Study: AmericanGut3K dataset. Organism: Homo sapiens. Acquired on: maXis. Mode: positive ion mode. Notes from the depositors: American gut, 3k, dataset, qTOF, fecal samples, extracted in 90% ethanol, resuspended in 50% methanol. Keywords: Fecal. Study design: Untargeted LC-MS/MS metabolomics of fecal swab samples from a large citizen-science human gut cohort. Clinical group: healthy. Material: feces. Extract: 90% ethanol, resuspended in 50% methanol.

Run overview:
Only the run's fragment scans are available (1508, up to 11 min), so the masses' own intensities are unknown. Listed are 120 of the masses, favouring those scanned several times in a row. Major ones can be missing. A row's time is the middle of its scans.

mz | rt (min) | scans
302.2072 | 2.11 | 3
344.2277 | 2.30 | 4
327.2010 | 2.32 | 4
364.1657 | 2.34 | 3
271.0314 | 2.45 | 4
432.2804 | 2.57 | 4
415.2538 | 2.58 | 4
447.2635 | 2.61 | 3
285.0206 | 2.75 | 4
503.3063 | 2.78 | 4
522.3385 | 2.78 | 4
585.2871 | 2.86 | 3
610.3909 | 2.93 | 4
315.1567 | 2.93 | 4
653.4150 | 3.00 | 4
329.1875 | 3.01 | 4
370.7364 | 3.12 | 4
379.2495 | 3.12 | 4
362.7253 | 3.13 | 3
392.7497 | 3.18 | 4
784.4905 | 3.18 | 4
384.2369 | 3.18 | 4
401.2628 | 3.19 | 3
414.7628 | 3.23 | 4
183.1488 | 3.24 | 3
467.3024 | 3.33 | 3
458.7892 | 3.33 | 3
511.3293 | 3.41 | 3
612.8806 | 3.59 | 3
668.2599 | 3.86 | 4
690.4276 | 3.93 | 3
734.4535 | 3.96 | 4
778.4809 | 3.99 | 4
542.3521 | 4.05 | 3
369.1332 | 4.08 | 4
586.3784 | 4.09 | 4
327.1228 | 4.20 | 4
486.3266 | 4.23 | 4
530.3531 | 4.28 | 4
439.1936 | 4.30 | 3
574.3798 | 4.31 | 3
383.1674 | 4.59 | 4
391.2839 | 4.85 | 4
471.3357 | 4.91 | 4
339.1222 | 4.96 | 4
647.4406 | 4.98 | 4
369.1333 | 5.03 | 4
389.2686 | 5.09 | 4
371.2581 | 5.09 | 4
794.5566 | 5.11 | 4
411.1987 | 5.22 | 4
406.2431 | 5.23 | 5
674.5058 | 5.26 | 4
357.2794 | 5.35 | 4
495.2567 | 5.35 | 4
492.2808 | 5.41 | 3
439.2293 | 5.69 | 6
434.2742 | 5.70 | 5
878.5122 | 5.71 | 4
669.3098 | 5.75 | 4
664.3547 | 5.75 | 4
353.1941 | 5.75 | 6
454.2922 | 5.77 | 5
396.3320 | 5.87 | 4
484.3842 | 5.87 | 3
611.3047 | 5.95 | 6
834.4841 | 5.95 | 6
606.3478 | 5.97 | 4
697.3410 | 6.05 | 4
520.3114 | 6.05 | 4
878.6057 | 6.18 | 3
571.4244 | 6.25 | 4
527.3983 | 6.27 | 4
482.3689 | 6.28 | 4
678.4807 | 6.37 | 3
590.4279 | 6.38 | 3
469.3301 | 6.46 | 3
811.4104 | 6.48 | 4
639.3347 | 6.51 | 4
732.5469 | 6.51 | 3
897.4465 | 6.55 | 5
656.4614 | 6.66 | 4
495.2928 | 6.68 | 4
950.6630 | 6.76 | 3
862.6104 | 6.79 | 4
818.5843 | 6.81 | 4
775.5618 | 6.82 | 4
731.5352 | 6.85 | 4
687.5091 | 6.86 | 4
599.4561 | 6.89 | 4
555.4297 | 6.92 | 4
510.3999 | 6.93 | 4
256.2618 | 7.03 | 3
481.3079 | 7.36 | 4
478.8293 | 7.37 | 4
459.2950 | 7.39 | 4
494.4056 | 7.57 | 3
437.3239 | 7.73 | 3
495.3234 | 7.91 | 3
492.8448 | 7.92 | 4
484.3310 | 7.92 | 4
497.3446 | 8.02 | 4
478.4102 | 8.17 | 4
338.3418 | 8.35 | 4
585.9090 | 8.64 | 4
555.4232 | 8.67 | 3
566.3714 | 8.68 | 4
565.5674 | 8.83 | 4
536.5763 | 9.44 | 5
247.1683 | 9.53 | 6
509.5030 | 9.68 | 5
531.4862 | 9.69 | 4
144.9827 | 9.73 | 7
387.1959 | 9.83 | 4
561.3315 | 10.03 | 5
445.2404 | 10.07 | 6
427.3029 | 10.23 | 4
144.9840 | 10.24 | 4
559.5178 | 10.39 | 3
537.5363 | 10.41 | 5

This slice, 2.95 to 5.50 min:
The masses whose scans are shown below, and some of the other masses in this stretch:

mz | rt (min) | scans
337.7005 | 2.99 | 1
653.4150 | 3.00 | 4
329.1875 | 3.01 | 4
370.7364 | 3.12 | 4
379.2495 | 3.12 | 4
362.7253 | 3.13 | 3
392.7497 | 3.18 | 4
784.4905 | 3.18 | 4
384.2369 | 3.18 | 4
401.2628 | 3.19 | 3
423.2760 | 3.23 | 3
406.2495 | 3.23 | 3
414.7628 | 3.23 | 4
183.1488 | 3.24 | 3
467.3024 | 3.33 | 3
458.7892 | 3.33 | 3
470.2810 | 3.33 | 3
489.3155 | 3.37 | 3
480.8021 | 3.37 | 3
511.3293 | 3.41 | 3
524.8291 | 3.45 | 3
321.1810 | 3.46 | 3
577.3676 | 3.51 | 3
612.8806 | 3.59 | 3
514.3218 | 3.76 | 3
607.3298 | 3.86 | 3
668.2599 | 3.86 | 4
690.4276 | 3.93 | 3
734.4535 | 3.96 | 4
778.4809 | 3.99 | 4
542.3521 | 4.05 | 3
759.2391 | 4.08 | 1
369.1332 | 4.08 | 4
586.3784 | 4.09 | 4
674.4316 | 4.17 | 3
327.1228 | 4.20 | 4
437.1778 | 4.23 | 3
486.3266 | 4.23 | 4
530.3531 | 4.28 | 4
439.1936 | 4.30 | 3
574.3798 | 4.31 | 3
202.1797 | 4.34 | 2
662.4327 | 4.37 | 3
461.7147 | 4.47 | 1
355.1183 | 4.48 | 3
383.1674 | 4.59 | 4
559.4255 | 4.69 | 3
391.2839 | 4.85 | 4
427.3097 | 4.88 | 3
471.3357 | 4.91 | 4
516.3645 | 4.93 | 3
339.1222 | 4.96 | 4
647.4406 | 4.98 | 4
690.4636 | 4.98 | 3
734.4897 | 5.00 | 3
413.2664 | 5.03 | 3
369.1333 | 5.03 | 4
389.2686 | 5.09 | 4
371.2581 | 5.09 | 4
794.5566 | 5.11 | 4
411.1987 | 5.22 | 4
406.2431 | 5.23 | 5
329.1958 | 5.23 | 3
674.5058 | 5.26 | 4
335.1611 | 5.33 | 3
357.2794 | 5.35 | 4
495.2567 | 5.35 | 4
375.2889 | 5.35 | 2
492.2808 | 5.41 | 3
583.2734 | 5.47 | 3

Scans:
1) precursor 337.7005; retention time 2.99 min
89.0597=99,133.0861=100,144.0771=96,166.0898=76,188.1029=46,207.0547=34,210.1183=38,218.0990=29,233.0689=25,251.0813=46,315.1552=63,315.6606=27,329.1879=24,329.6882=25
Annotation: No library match. Formula: undetermined. Low-mass fragments fit 133.0861 C6H13O3+, 89.0597 C4H9O2+. Often a marker: 133.0861 (polyethylene glycol unit), 89.0597 (polyethylene glycol unit); isomers are possible.

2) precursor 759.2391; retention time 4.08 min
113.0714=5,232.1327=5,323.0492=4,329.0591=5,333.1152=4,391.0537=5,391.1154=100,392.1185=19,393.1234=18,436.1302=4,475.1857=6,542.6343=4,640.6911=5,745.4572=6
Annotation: Tentative composition C42H40NaO12+. This scan alone may not settle the call. Estimated probability 0.81.
Assigned peaks: 393.1234 = C28H18NaO+; 475.1857 = C30H28NaO4+

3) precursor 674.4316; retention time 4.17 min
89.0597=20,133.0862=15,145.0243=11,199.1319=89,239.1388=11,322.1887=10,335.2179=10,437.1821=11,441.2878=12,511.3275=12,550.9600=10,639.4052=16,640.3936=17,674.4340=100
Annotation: Ion C31H64NO14+, likely [M+NH4]+ of C31H60O14; structure open. This scan alone may not settle the call. Estimated probability 0.71.
Assigned peaks: 89.0597 = C4H9O2+; 133.0862 = C6H13O3+; 199.1319 = C11H19O3+; 511.3275 = C28H47O8+; 674.4340 = C31H64NO14+ (precursor)

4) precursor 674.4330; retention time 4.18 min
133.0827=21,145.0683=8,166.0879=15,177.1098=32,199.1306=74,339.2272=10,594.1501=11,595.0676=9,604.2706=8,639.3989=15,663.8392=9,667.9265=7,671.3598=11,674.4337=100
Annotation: Tentative composition C31H64NO14+. This scan alone may not settle the call. Much of the strong signal is not assigned to this ion.

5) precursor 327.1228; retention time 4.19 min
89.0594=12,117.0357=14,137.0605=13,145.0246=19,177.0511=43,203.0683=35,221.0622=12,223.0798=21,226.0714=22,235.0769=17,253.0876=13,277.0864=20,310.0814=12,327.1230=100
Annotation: Tentative composition C19H19O5+. This scan alone may not settle the call.

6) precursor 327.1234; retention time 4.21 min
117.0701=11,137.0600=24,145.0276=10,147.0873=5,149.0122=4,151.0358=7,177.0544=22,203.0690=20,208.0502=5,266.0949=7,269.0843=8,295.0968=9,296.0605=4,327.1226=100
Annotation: Ion C19H19O5+, likely [M+H]+ of C19H18O5; structure open. Estimated probability 0.83.
Structure candidates for C19H18O5 [M+H]+, most likely first: 1,5-Bis(4-hydroxy-3-methoxyphenyl)-1,4-pentadien-3-one, COc1cc(C=CC(=O)C=Cc2ccc(O)c(OC)c2)ccc1O: 0.31; C=Cc1ccc(OC(=O)C=Cc2ccc(O)c(OC)c2)c(OC)c1: 0.05; 1,5-bis(3-hydroxy-4-methoxyphenyl)penta-1,4-dien-3-one, COc1ccc(C=CC(=O)C=Cc2ccc(OC)c(O)c2)cc1O: 0.05; COc1ccc(C=CC(=O)C=Cc2ccc(O)c(OC)c2)cc1O: 0.04; none of these: 0.55
Assigned peaks: 117.0701 = C9H9+; 137.0600 = C8H9O2+; 145.0276 = C9H5O2+; 177.0544 = C10H9O3+; 203.0690 = C12H11O3+; 208.0502 = C14H8O2+•; 266.0949 = C17H14O3+•; 295.0968 = C18H15O4+ (loss of CH4O); 327.1226 = C19H19O5+ (precursor)

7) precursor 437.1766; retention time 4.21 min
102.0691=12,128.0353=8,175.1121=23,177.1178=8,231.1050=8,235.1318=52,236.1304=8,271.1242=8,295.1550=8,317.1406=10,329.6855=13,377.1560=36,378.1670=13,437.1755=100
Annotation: Tentative composition C20H30NaO9+. This scan alone may not settle the call. Estimated probability 0.85.
Assigned peaks: 175.1121 = C12H15O+; 235.1318 = C14H19O3+; 295.1550 = C16H23O5+; 377.1560 = C18H26NaO7+ (loss of C2H4O2); 378.1670 = C20H26O7+•; 437.1755 = C20H30NaO9+ (precursor)

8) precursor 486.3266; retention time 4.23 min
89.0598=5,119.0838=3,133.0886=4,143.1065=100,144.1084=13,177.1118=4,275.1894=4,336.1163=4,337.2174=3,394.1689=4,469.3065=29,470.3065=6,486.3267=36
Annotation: Tentative composition C22H48NO10+. Another ion of the same compound would help confirm this. Estimated probability 0.75.
Assigned peaks: 89.0598 = C4H9O2+; 143.1065 = C8H15O2+; 177.1118 = C8H17O4+; 486.3267 = C22H48NO10+ (precursor)

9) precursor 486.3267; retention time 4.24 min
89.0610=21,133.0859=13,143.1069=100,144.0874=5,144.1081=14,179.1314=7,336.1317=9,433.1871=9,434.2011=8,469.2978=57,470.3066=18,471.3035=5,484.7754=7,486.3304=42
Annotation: Ion C22H48NO10+, likely [M+NH4]+ of C22H44O10; structure open. This scan alone may not settle the call. Estimated probability 0.89.
Structure candidates for C22H44O10 [M+NH4]+, most likely first: CCCCCC(=O)OCCOCCOCCOCCOCCOCCOCCOCCO: 0.37; none of these: 0.63
Assigned peaks: 133.0859 = C6H13O3+; 143.1069 = C8H15O2+; 469.2978 = C22H45O10+ (loss of NH3); 486.3304 = C22H48NO10+ (precursor)

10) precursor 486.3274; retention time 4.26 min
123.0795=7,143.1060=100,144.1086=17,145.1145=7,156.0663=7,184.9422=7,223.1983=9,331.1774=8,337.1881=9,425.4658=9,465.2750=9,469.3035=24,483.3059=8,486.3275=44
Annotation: Tentative composition C22H48NO10+. Another ion of the same compound would help confirm this. Estimated probability 0.76.
Assigned peaks: 123.0795 = C8H11O+; 143.1060 = C8H15O2+; 486.3275 = C22H48NO10+ (precursor)

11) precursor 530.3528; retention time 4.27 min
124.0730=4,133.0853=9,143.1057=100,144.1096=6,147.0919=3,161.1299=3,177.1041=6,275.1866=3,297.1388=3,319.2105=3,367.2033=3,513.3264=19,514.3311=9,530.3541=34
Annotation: [M+NH4]+ of C24H48O11; best candidate, uncertain: CCCCCC(=O)OCCOCCOCCOCCOCCOCCOCCOCCOCCO. Estimated probability 0.68.
Structure candidates for C24H48O11 [M+NH4]+, most likely first: CCCCCC(=O)OCCOCCOCCOCCOCCOCCOCCOCCOCCO: 0.68; none of these: 0.32
Assigned peaks: 133.0853 = C6H13O3+; 143.1057 = C8H15O2+; 513.3264 = C24H49O11+ (loss of NH3); 530.3541 = C24H52NO11+ (precursor)

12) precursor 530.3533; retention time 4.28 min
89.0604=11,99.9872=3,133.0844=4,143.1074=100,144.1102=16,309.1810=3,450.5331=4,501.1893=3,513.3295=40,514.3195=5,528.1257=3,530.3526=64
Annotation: Composition C24H52NO11+; not identified further. This scan alone may not settle the call.

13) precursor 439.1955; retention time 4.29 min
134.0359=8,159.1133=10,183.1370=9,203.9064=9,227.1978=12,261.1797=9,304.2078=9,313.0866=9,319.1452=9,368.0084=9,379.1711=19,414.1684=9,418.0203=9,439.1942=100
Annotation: Composition C20H32NaO9+; not identified further. This scan alone may not settle the call.

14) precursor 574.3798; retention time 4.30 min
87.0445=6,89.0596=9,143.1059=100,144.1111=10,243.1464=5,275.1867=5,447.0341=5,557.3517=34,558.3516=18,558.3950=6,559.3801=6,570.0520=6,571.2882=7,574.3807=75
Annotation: Composition C26H56NO12+; not identified further. This scan alone may not settle the call. Estimated probability 0.92.
Assigned peaks: 87.0445 = C4H7O2+; 89.0596 = C4H9O2+; 143.1059 = C8H15O2+; 557.3517 = C26H53O12+ (loss of NH3); 574.3807 = C26H56NO12+ (precursor)

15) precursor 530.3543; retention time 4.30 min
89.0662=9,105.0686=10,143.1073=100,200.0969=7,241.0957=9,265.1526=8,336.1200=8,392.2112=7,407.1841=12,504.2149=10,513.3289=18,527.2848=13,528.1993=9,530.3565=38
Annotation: [M+NH4]+ of C24H48O11; best candidate, uncertain: CCCCCC(=O)OCCOCCOCCOCCOCCOCCOCCOCCOCCO. This scan alone may not settle the call. Estimated probability 0.67.
Structure candidates for C24H48O11 [M+NH4]+, most likely first: CCCCCC(=O)OCCOCCOCCOCCOCCOCCOCCOCCOCCO: 0.67; none of these: 0.33
Assigned peaks: 143.1073 = C8H15O2+; 513.3289 = C24H49O11+ (loss of NH3); 530.3565 = C24H52NO11+ (precursor)

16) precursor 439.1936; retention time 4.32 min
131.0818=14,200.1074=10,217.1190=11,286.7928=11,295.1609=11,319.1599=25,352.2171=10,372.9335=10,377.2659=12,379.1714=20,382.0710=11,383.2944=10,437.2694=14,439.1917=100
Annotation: Tentative composition C20H32NaO9+. This scan alone may not settle the call.

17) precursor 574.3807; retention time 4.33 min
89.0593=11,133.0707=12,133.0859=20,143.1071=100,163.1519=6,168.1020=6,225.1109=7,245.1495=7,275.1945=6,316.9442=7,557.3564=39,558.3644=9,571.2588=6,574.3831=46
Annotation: Tentative composition C26H56NO12+. Estimated probability 0.83.
Assigned peaks: 89.0593 = C4H9O2+; 133.0859 = C6H13O3+; 143.1071 = C8H15O2+; 168.1020 = C9H14NO2+; 225.1109 = C12H17O4+; 574.3831 = C26H56NO12+ (precursor)

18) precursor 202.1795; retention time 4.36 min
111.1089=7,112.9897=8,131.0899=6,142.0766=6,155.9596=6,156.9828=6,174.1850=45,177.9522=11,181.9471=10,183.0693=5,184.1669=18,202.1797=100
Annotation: Ion C11H24NO2+, likely [M+H]+ of C11H23NO2; structure open.

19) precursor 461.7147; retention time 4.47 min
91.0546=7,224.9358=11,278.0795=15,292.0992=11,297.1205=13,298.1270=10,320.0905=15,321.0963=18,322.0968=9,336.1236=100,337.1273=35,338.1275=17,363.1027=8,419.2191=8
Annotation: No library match. Formula: undetermined. Low-mass fragments fit 91.0546 C7H7+.

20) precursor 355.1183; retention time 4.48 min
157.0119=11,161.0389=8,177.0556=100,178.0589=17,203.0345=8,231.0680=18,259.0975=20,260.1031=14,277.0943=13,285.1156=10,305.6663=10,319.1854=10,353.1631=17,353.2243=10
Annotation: Ion C20H19O6+, likely [M+H]+ of C20H18O6; structure open.

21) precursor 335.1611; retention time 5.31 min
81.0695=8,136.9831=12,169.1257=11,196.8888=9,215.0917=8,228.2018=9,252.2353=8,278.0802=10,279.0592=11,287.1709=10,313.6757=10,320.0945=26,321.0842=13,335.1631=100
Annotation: Tentative composition C20H24NaO3+. Another ion of the same compound would help confirm this.

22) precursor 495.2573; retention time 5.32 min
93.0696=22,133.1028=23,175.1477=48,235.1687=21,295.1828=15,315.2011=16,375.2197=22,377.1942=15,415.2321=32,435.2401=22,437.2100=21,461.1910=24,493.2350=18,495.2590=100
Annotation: Tentative composition C24H40NaO9+. This scan alone may not settle the call.

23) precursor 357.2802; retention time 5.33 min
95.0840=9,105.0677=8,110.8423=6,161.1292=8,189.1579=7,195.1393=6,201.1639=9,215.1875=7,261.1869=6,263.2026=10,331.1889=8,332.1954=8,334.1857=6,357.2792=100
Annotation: Composition C24H37O2+; not identified further. This scan alone may not settle the call.

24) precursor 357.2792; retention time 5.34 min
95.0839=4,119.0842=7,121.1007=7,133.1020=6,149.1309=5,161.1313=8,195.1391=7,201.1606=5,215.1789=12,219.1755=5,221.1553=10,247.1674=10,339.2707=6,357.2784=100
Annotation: Composition C24H37O2+; not identified further. This scan alone may not settle the call.

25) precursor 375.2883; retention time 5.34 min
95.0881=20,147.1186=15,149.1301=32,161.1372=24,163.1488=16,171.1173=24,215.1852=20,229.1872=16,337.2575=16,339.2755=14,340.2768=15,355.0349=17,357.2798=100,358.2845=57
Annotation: Composition C24H39O3+; not identified further. Much of the strong signal is not assigned to this ion.

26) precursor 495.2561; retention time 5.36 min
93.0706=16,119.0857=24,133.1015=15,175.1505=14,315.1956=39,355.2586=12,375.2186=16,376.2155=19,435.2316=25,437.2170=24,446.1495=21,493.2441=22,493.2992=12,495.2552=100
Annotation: Tentative composition C24H40NaO9+. This scan alone may not settle the call.

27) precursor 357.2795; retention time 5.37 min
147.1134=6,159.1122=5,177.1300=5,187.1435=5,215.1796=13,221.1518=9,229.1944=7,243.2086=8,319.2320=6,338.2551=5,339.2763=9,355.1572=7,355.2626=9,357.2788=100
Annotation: Tentative composition C24H37O2+.

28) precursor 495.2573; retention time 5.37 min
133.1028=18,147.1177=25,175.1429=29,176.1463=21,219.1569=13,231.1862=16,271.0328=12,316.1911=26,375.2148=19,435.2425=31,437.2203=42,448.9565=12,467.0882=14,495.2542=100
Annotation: Tentative composition C24H40NaO9+. This scan alone may not settle the call.

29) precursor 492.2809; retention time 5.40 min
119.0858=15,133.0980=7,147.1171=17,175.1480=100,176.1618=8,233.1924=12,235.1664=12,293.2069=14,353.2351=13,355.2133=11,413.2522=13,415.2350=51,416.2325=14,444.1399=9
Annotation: Ion C23H42NO10+, likely [M+NH4]+ of C23H38O10; structure open. This scan alone may not settle the call. Estimated probability 0.87.
Assigned peaks: 119.0858 = C9H11+; 147.1171 = C11H15+; 175.1480 = C13H19+; 355.2133 = C22H29NO3+•; 413.2522 = C22H37O7+ (loss of CH5NO3)

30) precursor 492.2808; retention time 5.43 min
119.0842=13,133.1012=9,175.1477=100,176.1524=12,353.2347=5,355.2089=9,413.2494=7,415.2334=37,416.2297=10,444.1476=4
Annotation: Ion C23H42NO10+, likely [M+NH4]+ of C23H38O10; structure open. Estimated probability 0.85. Class: Carboxylic acids and derivatives.
Structure candidates for C23H38O10 [M+NH4]+, most likely first: (4,6,7,9-tetraacetyloxy-5-propyldecan-2-yl) acetate, CCCC(C(CC(C)OC(C)=O)OC(C)=O)C(OC(C)=O)C(CC(C)OC(C)=O)OC(C)=O: 0.09; CCCC(CC(CC(CC(CC(C)OC(C)=O)OC(C)=O)OC(C)=O)OC(C)=O)OC(C)=O (in silico): 0.05; none of these: 0.86
Assigned peaks: 133.1012 = C10H13+; 175.1477 = C13H19+; 355.2089 = C19H31O6+; 415.2334 = C21H35O8+ (loss of C2H7NO2); 416.2297 = C20H34NO8+ (loss of C3H8O2)

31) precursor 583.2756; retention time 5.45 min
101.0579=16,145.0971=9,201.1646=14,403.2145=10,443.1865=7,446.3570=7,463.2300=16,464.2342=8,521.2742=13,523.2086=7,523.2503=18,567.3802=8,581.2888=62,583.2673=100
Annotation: Tentative composition C27H44NaO12+. This scan alone may not settle the call.

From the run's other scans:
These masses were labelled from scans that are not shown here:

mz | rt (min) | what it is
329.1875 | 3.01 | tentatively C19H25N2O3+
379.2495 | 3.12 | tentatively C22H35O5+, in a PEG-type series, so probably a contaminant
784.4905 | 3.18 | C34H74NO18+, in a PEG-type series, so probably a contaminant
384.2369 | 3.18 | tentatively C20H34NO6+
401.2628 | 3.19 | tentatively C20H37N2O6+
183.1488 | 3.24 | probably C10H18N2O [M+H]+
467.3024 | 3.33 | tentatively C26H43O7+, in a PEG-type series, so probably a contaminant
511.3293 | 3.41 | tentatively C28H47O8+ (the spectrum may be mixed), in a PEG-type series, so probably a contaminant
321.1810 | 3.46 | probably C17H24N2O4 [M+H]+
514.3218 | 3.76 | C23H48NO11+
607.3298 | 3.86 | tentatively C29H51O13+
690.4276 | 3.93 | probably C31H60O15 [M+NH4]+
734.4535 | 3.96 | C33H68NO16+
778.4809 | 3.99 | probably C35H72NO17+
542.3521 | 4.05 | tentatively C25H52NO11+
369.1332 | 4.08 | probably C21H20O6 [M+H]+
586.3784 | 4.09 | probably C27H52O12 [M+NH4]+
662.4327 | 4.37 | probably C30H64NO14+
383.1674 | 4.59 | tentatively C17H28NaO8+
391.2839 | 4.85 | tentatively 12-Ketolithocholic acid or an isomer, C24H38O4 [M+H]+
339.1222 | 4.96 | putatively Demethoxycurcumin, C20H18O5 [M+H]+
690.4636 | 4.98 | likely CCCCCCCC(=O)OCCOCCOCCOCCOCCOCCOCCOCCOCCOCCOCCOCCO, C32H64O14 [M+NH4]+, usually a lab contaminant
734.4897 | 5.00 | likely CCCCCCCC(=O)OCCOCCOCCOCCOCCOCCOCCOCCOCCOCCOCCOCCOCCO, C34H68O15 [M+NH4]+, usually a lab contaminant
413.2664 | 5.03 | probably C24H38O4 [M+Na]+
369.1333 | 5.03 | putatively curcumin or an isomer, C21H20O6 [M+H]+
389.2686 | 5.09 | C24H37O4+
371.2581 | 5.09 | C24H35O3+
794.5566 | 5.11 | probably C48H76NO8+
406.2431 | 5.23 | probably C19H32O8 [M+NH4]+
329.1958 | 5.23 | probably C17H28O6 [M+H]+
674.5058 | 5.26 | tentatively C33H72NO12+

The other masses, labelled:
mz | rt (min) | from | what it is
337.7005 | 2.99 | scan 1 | unlabelled
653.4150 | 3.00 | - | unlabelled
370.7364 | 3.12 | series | likely a PEG-type polymer or detergent, in a series 44.026 Da apart in neutral mass
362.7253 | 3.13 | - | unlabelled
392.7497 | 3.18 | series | likely a PEG-type polymer or detergent, in a series 44.026 Da apart in neutral mass
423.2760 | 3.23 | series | likely a PEG-type polymer or detergent, in a series 44.026 Da apart in neutral mass
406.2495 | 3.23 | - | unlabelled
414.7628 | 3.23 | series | likely a PEG-type polymer or detergent, in a series 44.026 Da apart in neutral mass
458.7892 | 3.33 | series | likely a PEG-type polymer or detergent, in a series 44.026 Da apart in neutral mass
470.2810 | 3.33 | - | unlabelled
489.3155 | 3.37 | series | likely a PEG-type polymer or detergent, in a series 44.026 Da apart in neutral mass
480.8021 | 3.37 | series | likely a PEG-type polymer or detergent, in a series 44.026 Da apart in neutral mass
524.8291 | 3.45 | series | likely a PEG-type polymer or detergent, in a series 44.026 Da apart in neutral mass
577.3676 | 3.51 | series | likely a PEG-type polymer or detergent, in a series 44.026 Da apart in neutral mass
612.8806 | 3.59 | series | likely a PEG-type polymer or detergent, in a series 44.026 Da apart in neutral mass
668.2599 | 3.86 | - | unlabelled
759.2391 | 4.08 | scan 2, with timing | probably [2M+Na]+ of the molecule that gives 369.1332 (C21H20O6)
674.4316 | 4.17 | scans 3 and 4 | probably C31H60O14 [M+NH4]+
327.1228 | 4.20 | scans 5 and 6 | probably C19H18O5 [M+H]+
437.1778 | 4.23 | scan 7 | tentatively C20H30NaO9+
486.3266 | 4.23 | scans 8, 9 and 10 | probably C22H44O10 [M+NH4]+
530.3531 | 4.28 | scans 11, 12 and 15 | tentatively CCCCCC(=O)OCCOCCOCCOCCOCCOCCOCCOCCOCCO, C24H48O11 [M+NH4]+, usually a lab contaminant
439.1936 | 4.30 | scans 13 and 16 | probably C20H32NaO9+
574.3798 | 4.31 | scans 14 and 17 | probably C26H56NO12+
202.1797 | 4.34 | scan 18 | probably C11H23NO2 [M+H]+
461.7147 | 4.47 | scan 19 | unlabelled
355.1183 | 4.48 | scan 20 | probably C20H18O6 [M+H]+
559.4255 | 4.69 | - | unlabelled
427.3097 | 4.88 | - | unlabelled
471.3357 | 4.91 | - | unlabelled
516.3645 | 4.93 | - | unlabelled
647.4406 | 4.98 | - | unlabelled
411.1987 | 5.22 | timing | probably [M+Na]+ of the molecule that gives 406.2431 (C19H32O8)
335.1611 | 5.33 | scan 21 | tentatively C20H24NaO3+
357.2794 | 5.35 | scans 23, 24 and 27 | probably C24H37O2+
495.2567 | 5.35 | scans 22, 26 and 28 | tentatively C24H40NaO9+
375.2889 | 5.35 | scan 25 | probably C24H39O3+ (the spectrum may be mixed)
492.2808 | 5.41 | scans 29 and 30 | probably C23H38O10 [M+NH4]+
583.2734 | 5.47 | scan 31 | tentatively C27H44NaO12+

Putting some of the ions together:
- At 4.08 min, 2 masses probably come from one molecule, C21H20O6: 369.1332 [M+H]+ and 759.2391 [2M+Na]+.
- At 5.23 min, 2 masses probably come from one molecule, C19H32O8: 406.2431 [M+NH4]+ and 411.1987 [M+Na]+.